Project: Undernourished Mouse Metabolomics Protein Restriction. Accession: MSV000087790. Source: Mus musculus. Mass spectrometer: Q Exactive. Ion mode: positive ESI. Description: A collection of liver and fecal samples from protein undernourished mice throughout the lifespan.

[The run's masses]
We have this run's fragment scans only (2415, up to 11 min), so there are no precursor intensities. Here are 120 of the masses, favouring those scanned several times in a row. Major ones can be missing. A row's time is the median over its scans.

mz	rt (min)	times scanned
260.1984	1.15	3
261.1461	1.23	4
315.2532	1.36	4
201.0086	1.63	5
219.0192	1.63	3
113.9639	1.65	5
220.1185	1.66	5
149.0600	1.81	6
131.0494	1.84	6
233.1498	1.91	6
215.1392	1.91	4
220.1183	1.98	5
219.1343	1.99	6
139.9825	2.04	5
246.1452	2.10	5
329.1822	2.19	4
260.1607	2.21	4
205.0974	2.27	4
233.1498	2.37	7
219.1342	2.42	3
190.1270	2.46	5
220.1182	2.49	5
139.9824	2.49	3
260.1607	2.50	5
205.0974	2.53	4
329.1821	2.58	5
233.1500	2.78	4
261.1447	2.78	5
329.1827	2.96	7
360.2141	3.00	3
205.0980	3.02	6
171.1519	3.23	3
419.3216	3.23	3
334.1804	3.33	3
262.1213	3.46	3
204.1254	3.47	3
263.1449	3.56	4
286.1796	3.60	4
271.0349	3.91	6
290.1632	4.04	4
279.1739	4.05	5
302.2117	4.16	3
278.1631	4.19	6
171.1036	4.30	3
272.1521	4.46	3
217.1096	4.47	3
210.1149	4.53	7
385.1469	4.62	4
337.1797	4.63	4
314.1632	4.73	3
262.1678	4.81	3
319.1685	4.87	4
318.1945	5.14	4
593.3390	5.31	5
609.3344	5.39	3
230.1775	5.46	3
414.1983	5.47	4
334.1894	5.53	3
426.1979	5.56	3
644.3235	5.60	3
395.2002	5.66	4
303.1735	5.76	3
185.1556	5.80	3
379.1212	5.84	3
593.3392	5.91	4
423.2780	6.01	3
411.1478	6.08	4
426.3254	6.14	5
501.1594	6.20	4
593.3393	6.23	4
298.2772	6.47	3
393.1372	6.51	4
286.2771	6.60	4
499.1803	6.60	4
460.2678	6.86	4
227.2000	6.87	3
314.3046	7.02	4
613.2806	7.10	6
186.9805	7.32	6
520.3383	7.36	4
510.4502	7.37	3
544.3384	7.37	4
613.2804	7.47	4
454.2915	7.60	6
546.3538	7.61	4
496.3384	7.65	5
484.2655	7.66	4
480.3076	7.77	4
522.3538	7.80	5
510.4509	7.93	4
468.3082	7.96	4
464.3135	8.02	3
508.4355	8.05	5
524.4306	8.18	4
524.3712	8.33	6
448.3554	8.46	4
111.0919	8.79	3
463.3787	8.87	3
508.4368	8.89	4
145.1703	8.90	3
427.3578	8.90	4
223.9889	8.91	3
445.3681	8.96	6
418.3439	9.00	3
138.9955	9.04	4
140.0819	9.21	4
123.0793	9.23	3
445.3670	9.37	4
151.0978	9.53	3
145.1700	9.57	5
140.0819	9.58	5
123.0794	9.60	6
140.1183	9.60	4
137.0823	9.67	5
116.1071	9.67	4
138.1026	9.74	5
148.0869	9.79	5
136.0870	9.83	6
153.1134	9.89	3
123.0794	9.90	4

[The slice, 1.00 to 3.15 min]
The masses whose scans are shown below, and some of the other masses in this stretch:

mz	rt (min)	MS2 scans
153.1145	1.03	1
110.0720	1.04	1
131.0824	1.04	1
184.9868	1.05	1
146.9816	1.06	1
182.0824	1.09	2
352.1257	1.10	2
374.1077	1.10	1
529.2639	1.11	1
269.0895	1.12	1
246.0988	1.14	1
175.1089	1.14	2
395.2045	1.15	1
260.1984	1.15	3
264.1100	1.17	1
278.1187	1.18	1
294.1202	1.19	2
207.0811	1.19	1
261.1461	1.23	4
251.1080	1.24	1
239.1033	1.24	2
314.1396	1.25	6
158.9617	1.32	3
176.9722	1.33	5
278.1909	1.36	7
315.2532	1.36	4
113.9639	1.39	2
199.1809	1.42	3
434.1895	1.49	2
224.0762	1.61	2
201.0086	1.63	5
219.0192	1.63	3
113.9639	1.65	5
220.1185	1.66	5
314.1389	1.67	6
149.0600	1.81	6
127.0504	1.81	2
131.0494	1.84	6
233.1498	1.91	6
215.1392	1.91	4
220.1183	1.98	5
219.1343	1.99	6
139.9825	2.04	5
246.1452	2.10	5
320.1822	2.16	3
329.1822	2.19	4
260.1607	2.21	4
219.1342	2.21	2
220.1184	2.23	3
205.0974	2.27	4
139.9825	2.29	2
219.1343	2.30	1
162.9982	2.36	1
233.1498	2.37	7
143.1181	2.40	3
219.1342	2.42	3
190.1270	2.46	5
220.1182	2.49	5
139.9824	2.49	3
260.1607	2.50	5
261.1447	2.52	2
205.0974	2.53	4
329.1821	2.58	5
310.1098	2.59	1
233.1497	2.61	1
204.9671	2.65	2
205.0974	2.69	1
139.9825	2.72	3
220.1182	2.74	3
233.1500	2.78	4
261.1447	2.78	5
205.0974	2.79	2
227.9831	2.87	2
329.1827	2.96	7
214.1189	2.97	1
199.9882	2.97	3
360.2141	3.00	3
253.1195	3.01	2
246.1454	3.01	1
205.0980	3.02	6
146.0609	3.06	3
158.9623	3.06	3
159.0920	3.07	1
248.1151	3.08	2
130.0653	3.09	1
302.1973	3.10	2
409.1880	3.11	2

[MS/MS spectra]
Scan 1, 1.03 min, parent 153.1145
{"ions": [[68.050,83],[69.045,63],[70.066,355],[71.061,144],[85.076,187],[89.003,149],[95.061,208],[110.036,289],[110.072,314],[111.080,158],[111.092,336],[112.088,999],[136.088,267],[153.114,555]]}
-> Precursor loses NH3 to 136.088. Ion formula C7H13N4+; adduct and structure open. A better scan would help confirm this.

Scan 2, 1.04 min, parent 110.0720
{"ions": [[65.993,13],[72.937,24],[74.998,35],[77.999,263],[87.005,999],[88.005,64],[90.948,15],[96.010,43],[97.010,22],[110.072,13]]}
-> Ion formula C5H8N3+; adduct and structure open. A better scan would help confirm this. Some main peaks are unassigned, so the spectrum may be mixed.

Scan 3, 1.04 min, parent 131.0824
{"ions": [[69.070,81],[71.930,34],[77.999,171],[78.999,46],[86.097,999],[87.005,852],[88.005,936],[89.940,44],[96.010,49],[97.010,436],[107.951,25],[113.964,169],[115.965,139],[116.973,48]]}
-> Ion formula probably C5H11N2O2+. A better scan would help confirm this. Some main peaks are unassigned, so the spectrum may be mixed.

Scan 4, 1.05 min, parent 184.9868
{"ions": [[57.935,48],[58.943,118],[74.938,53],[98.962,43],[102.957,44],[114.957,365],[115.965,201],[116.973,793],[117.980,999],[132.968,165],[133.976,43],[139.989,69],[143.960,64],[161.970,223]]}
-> Likely inorganic or metal-containing ion.

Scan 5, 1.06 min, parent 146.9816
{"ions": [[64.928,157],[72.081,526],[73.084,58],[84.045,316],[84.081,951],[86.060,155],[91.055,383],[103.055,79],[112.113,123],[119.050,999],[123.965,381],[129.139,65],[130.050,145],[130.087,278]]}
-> Likely inorganic or metal-containing ion. A better scan would help confirm this.

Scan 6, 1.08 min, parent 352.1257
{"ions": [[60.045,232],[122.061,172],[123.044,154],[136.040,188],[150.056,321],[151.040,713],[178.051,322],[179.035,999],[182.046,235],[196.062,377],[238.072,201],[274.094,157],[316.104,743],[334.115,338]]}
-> Precursor loses H2O to 334.115, 2 H2O to 316.104. [M+H]+ of C13H21NO10; a weak lead is N-Acetyl-9-O-acetylneuraminic acid, CC(=O)NC1C(O)CC(O)(C(=O)O)OC1C(O)C(O)COC(C)=O or something close to it. Likely class: Organooxygen compounds.
Ranked candidates for C13H21NO10 [M+H]+: N-Acetyl-9-O-acetylneuraminic acid, CC(=O)NC1C(O)CC(O)(C(=O)O)OC1C(O)C(O)COC(C)=O, p=38%; 7-O-Acetyl-N-acetylneuraminic acid, CC(=O)NC1C(O)CC(O)(C(=O)O)OC1C(OC(C)=O)C(O)CO, p=7%; CC(=O)OCC(O)C(O)C1OC(O)(C(=O)O)CC(O)(C(C)=O)C1N, p=4%; CC(=O)NC1C(OC(C)=O)CC(O)(C(=O)O)OC1C(O)C(O)CO, p=4%; something else, p=47%

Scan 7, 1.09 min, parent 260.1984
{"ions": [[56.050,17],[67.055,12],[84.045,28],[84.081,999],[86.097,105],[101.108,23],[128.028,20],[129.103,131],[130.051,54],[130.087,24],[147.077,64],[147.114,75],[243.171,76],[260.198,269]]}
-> [M+H]+ of C12H25N3O3; a weak lead is H-Lys-Leu-OH, CC(C)CC(NC(=O)C(N)CCCCN)C(=O)O or something close to it. Likely class: Carboxylic acids and derivatives.

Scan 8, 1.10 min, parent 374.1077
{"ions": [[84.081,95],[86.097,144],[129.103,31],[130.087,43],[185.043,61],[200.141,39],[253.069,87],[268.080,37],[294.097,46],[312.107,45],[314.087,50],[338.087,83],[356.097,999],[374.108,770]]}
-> Comes out with scan 6, and together they fit one molecule, C13H21NO10, as [M+H]+ there and [M+Na]+ here. That would make the ion C13H21NNaO10+.
Ranked candidates for C13H21NO10 [M+Na]+: N-Acetyl-9-O-acetylneuraminic acid, CC(=O)NC1C(O)CC(O)(C(=O)O)OC1C(O)C(O)COC(C)=O, p=27%; CC(=O)NC1C(C(O)C(O)CO)OC(O)(C(=O)O)CC1(O)C(C)=O, p=12%; CC(=O)NC1C(O)CC(O)(C(=O)O)OC1C(O)C(O)C(O)C(C)=O, p=9%; CC(=O)NC1C(O)CC(O)(C(=O)O)OC1C(O)C(CO)OC(C)=O, p=7%; CC(=O)N(C(C)=O)C1C(O)CC(O)(C(=O)O)OC1C(O)C(O)CO, p=6%; something else, p=39%

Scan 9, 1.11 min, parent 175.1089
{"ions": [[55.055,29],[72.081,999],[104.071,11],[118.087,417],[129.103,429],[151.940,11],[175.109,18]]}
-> Precursor loses CH2O2 to 129.103. Likely Gly-Val, CC(C)C(NC(=O)CN)C(=O)O or a close isomer (C7H14N2O3, [M+H]+).

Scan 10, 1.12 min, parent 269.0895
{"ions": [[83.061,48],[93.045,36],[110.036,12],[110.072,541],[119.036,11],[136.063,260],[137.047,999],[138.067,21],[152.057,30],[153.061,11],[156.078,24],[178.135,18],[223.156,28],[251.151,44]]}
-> Precursor loses C5H8O4 to 137.047. [M+H]+ of C10H12N4O5, probably Inosine, O=c1nc[nH]c2c1ncn2C1OC(CO)C(O)C1O. Likely class: Purine nucleosides.
Ranked candidates for C10H12N4O5 [M+H]+: Inosine, O=c1nc[nH]c2c1ncn2C1OC(CO)C(O)C1O, p=85%; Allopurinol riboside, OCC1OC(n2ncc3c(O)ncnc32)C(O)C1O, p=7%; something else, p=8%

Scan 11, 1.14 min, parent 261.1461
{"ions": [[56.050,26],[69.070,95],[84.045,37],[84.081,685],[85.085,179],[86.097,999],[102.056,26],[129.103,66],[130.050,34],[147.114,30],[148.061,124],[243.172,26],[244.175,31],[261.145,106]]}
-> C11H21N2O5+; most likely C11H20N2O5 as [M+H]+. No structure assigned. Likely class: Carboxylic acids and derivatives.
Ranked candidates for C11H20N2O5 [M+H]+: Isoleucylglutamate, CCC(C)C(N)C(=O)NC(CCC(=O)O)C(=O)O, p=16%; Leu-Glu, CC(C)CC(N)C(=O)NC(CCC(=O)O)C(=O)O, p=8%; something else, p=76%

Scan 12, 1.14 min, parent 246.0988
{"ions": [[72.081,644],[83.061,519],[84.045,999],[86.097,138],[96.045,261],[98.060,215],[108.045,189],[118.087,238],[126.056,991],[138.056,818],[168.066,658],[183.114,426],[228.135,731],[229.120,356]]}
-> Precursor loses C6H10O5 to 84.045. Ion formula probably C10H16NO6+.

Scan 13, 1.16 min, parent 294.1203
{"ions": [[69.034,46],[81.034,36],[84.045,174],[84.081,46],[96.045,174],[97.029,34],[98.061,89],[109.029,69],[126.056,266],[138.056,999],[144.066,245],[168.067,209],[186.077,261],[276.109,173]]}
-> Precursor loses H2O to 276.109. [M+H]+ of C11H19NO8; best candidate, uncertain: N-Acetylmuramic Acid, CC(=O)NC1C(O)OC(CO)C(O)C1OC(C)C(=O)O. Likely class: Organooxygen compounds.
Ranked candidates for C11H19NO8 [M+H]+: N-Acetylmuramic Acid, CC(=O)NC1C(O)OC(CO)C(O)C1OC(C)C(=O)O, p=86%; something else, p=14%

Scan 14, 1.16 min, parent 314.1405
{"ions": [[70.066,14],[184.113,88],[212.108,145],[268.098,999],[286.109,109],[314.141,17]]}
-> Precursor loses C2H4 to 286.109, C2H6O to 268.098. [M+H]+ of C18H19NO4; best candidate, uncertain: Coumarin 314, CCOC(=O)c1cc2cc3c4c(c2oc1=O)CCCN4CCC3. A better scan would help confirm this.
Ranked candidates for C18H19NO4 [M+H]+: Coumarin 314, CCOC(=O)c1cc2cc3c4c(c2oc1=O)CCCN4CCC3, p=68%; something else, p=32%

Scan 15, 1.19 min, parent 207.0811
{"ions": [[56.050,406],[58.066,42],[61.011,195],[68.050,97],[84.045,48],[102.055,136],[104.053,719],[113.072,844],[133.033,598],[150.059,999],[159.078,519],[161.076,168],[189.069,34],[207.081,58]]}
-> Precursor loses CH2O2 to 161.076, CH4S to 159.078. Likely Glycylmethionine, CSCCC(NC(=O)CN)C(=O)O or a close isomer (C7H14N2O3S, [M+H]+). Likely class: Carboxylic acids and derivatives.

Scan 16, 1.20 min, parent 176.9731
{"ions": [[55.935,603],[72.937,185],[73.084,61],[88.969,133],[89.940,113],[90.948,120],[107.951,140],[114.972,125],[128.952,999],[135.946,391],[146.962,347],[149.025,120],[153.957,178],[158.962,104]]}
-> Likely inorganic or metal-containing ion.

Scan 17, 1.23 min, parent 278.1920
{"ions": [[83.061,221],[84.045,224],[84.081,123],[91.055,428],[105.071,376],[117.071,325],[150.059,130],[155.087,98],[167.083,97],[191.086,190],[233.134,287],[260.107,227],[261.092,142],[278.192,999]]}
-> Precursor loses C2H7N to 233.134. C17H28NS+; most likely C17H27NS as [M+H]+. No structure assigned.

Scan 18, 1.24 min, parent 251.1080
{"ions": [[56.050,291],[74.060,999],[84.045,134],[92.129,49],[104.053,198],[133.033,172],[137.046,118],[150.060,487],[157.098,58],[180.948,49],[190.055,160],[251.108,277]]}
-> Likely Thr-Met, CSCCC(NC(=O)C(N)C(C)O)C(=O)O or a close isomer (C9H18N2O4S, [M+H]+). Likely class: Carboxylic acids and derivatives.

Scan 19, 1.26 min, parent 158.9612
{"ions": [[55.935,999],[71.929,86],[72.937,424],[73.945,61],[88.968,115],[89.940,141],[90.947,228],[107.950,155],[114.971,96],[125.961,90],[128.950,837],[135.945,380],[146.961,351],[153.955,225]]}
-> Likely inorganic or metal-containing ion.

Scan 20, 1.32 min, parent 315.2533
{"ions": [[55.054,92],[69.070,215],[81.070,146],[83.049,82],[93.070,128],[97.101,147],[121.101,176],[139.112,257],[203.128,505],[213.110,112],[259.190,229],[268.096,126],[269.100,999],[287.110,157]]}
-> Precursor loses C4H8 to 259.190. Ion formula C18H35O4+; adduct and structure open.

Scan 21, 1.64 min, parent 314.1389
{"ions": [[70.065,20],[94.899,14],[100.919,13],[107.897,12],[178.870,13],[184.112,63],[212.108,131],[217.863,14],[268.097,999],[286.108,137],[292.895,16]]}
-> Precursor loses C2H4 to 286.108, C2H6O to 268.097. [M+H]+ of C18H19NO4, probably Coumarin 314, CCOC(=O)c1cc2cc3c4c(c2oc1=O)CCCN4CCC3. A better scan would help confirm this.
Ranked candidates for C18H19NO4 [M+H]+: Coumarin 314, CCOC(=O)c1cc2cc3c4c(c2oc1=O)CCCN4CCC3, p=76%; something else, p=24%

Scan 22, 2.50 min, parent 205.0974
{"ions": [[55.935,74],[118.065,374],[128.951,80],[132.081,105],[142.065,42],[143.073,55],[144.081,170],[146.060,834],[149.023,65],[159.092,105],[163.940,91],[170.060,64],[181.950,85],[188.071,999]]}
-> Precursor loses NH3 to 188.071, CH2O2 to 159.092. [M+H]+ of C11H12N2O2, probably Tryptophan, NC(Cc1c[nH]c2ccccc12)C(=O)O. Likely class: Indoles and derivatives. A better scan would help confirm this.
Ranked candidates for C11H12N2O2 [M+H]+: Tryptophan, NC(Cc1c[nH]c2ccccc12)C(=O)O, p=74%; something else, p=26%

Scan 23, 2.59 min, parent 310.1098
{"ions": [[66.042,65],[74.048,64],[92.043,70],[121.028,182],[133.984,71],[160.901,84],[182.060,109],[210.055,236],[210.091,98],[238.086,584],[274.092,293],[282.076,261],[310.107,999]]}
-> Precursor loses C2H4 to 282.076. Ion formula probably C15H20NO4S+.

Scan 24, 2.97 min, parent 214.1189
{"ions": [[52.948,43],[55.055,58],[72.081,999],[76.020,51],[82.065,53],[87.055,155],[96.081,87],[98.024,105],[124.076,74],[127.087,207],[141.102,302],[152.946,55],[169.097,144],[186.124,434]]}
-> Precursor loses CO to 186.124, CH3NO to 169.097. Ion formula C9H16N3O3+; adduct and structure open.
Ranked candidates: Asn-Val, CC(C)C(NC(=O)C(N)CC(N)=O)C(=O)O as [M+H-H2O]+, p=22%; 2-[(2S,5S)-3,6-dioxo-5-propan-2-ylpiperazin-2-yl]acetamide, CC(C)C1NC(=O)C(CC(N)=O)NC1=O as [M+H]+ (in silico), p=13%; something else, p=65%

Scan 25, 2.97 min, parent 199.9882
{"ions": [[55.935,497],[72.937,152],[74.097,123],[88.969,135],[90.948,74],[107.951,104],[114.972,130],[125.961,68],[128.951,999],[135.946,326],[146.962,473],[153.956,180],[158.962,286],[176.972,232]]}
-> Likely inorganic or metal-containing ion.

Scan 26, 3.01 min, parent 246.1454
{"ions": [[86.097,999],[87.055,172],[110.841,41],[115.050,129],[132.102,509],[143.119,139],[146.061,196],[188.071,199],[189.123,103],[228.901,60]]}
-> [M+H]+ of C10H19N3O4; a weak lead is Gly-Gly-Leu, CC(C)CC(NC(=O)CNC(=O)CN)C(=O)O or something close to it. Likely class: Carboxylic acids and derivatives.

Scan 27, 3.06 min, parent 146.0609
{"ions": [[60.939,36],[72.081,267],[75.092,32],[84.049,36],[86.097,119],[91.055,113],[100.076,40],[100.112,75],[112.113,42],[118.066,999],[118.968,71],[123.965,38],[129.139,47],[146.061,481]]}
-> Precursor loses CO to 118.066. Ion formula C9H8NO+; adduct and structure open. A better scan would help confirm this.

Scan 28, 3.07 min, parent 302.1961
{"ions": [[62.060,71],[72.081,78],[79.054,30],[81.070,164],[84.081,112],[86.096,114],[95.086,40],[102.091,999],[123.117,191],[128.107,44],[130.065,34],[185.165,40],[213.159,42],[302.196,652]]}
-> [M+H]+ of C15H27NO5; best candidate, uncertain: CC1(C)CC(OC(=O)CCC(=O)O)CC(C)(C)N1CCO.
Ranked candidates for C15H27NO5 [M+H]+: CC1(C)CC(OC(=O)CCC(=O)O)CC(C)(C)N1CCO, p=62%; CC1(C)CC(O)CC(C)(C)N1CCOC(=O)CCC(=O)O, p=5%; CCON1C(C)(C)CC(OC(=O)CCC(=O)O)CC1(C)C, p=4%; CC(O)N1C(C)(C)CC(OC(=O)CCC(=O)O)CC1(C)C, p=3%; something else, p=26%

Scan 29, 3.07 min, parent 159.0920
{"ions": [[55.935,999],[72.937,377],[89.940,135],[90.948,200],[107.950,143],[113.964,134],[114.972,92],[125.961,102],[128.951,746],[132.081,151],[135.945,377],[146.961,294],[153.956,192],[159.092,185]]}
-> Likely inorganic or metal-containing ion.

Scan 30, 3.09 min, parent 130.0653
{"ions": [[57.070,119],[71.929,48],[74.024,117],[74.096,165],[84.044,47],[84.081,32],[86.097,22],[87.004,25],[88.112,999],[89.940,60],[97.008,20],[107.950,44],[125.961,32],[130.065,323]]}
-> Ion formula probably C9H8N+. This spectrum alone may not be enough to confirm it.

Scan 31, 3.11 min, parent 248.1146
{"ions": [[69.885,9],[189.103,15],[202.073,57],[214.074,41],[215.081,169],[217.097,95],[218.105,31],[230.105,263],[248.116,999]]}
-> Precursor loses H2O to 230.105, CH2O to 218.105, C2H6O to 202.073. C11H14N5O2+; most likely C11H13N5O2 as [M+H]+. No structure assigned.
Ranked candidates for C11H13N5O2 [M+H]+: CC(CO)c1cn2c3nc[nH]c3c(=O)n(C)c2n1 (in silico), p=17%; something else, p=83%

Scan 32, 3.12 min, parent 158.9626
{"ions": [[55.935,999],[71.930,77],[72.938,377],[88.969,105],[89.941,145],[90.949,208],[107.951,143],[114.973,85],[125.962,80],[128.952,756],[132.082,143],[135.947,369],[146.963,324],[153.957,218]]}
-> Likely salt cluster ion.

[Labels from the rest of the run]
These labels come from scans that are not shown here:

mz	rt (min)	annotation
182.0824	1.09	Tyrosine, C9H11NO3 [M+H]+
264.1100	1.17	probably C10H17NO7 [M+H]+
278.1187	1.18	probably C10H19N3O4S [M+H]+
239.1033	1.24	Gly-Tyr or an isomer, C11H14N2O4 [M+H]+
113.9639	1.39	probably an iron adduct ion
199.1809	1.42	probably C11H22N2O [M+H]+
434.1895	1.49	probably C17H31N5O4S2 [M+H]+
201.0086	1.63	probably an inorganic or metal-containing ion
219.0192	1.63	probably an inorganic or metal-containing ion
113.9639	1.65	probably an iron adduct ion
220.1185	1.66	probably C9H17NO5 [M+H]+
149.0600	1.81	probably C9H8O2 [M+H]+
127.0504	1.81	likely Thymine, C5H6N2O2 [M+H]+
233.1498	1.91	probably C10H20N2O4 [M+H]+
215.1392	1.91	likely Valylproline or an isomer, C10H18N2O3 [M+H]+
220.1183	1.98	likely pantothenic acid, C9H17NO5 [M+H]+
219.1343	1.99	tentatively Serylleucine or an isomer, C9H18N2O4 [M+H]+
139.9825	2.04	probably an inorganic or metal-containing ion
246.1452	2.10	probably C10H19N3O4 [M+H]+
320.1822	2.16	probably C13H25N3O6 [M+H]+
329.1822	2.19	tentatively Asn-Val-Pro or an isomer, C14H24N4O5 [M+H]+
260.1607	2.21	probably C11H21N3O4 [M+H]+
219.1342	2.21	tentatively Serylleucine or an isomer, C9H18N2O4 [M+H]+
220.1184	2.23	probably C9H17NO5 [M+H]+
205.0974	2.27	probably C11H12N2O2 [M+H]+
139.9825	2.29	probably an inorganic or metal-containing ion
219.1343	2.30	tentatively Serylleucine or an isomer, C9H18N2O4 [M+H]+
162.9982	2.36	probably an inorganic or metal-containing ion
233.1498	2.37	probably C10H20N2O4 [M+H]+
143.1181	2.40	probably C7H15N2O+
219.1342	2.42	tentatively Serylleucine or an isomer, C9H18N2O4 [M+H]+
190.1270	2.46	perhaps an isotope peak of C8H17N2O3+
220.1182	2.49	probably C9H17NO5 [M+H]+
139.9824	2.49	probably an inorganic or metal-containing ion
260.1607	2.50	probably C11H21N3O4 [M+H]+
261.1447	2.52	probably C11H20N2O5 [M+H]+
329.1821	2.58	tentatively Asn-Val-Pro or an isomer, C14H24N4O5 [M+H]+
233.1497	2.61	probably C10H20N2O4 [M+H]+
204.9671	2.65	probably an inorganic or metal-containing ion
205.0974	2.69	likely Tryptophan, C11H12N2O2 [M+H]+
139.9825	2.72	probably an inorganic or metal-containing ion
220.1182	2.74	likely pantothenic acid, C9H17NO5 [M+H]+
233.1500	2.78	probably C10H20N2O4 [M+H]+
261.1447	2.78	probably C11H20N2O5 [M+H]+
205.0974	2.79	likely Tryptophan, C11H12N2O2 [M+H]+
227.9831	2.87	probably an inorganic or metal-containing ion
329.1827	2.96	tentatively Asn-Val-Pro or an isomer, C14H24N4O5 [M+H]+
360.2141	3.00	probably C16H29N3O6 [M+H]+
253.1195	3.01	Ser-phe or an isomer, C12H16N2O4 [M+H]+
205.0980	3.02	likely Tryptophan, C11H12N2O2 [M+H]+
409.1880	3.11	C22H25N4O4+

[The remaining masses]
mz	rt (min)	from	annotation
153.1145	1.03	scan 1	probably C7H13N4+
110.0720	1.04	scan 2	probably C5H8N3+ (the spectrum may be mixed)
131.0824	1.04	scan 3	tentatively C5H11N2O2+ (the spectrum may be mixed)
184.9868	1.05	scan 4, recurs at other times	probably an inorganic or metal-containing ion (perhaps background, or a peak's tail)
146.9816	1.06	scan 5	probably an inorganic or metal-containing ion
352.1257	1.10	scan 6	tentatively N-Acetyl-9-O-acetylneuraminic acid or an isomer, C13H21NO10 [M+H]+
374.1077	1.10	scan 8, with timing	probably [M+Na]+ of the molecule that gives 352.1257 (tentatively N-Acetyl-9-O-acetylneuraminic acid or an isomer)
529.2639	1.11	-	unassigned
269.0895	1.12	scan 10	likely Inosine, C10H12N4O5 [M+H]+
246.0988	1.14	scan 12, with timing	probably [M+H-H2O]+ of the molecule that gives 264.1100 (C10H17NO7)
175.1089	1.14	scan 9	likely Gly-Val or an isomer, C7H14N2O3 [M+H]+
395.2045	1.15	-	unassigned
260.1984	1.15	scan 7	tentatively H-Lys-Leu-OH or an isomer, C12H25N3O3 [M+H]+
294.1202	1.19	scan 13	tentatively N-Acetylmuramic Acid, C11H19NO8 [M+H]+
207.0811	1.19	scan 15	likely Glycylmethionine or an isomer, C7H14N2O3S [M+H]+
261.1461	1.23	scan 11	probably C11H20N2O5 [M+H]+
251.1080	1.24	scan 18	likely Thr-Met or an isomer, C9H18N2O4S [M+H]+
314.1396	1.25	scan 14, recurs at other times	tentatively Coumarin 314, C18H19NO4 [M+H]+, usually a lab contaminant (perhaps background, or a peak's tail)
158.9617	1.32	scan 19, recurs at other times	probably an inorganic or metal-containing ion (perhaps background, or a peak's tail)
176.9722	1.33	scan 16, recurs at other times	probably an inorganic or metal-containing ion (perhaps background, or a peak's tail)
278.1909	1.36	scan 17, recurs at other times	probably C17H27NS [M+H]+ (perhaps background, or a peak's tail)
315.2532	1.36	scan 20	C18H35O4+
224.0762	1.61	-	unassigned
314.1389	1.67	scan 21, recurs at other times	likely Coumarin 314, C18H19NO4 [M+H]+, usually a lab contaminant (perhaps background, or a peak's tail)
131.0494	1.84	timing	probably [M+H-H2O]+ of the molecule that gives 149.0600 (C9H8O2)
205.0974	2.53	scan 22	likely Tryptophan, C11H12N2O2 [M+H]+
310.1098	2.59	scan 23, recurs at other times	tentatively C15H20NO4S+ (perhaps background, or a peak's tail)
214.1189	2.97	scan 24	C9H16N3O3+
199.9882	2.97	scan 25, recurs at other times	probably an inorganic or metal-containing ion (perhaps background, or a peak's tail)
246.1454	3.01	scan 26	tentatively Gly-Gly-Leu or an isomer, C10H19N3O4 [M+H]+
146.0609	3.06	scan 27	probably C9H8NO+
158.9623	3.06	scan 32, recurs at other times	probably a salt cluster ion (perhaps background, or a peak's tail)
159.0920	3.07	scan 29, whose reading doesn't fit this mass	unassigned
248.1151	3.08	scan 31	probably C11H13N5O2 [M+H]+
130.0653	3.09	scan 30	tentatively C9H8N+
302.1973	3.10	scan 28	tentatively CC1(C)CC(OC(=O)CCC(=O)O)CC(C)(C)N1CCO, C15H27NO5 [M+H]+, usually a lab contaminant

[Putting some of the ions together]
- At 1.10 min, 2 masses probably come from one molecule, tentatively N-Acetyl-9-O-acetylneuraminic acid or an isomer (C13H21NO10): 352.1257 [M+H]+ and 374.1077 [M+Na]+.
- At 1.17 min, 2 masses probably come from one molecule, C10H17NO7: 264.1100 [M+H]+ and 246.0988 [M+H-H2O]+.
- At 1.81 min, 2 masses probably come from one molecule, C9H8O2: 149.0600 [M+H]+ and 131.0494 [M+H-H2O]+.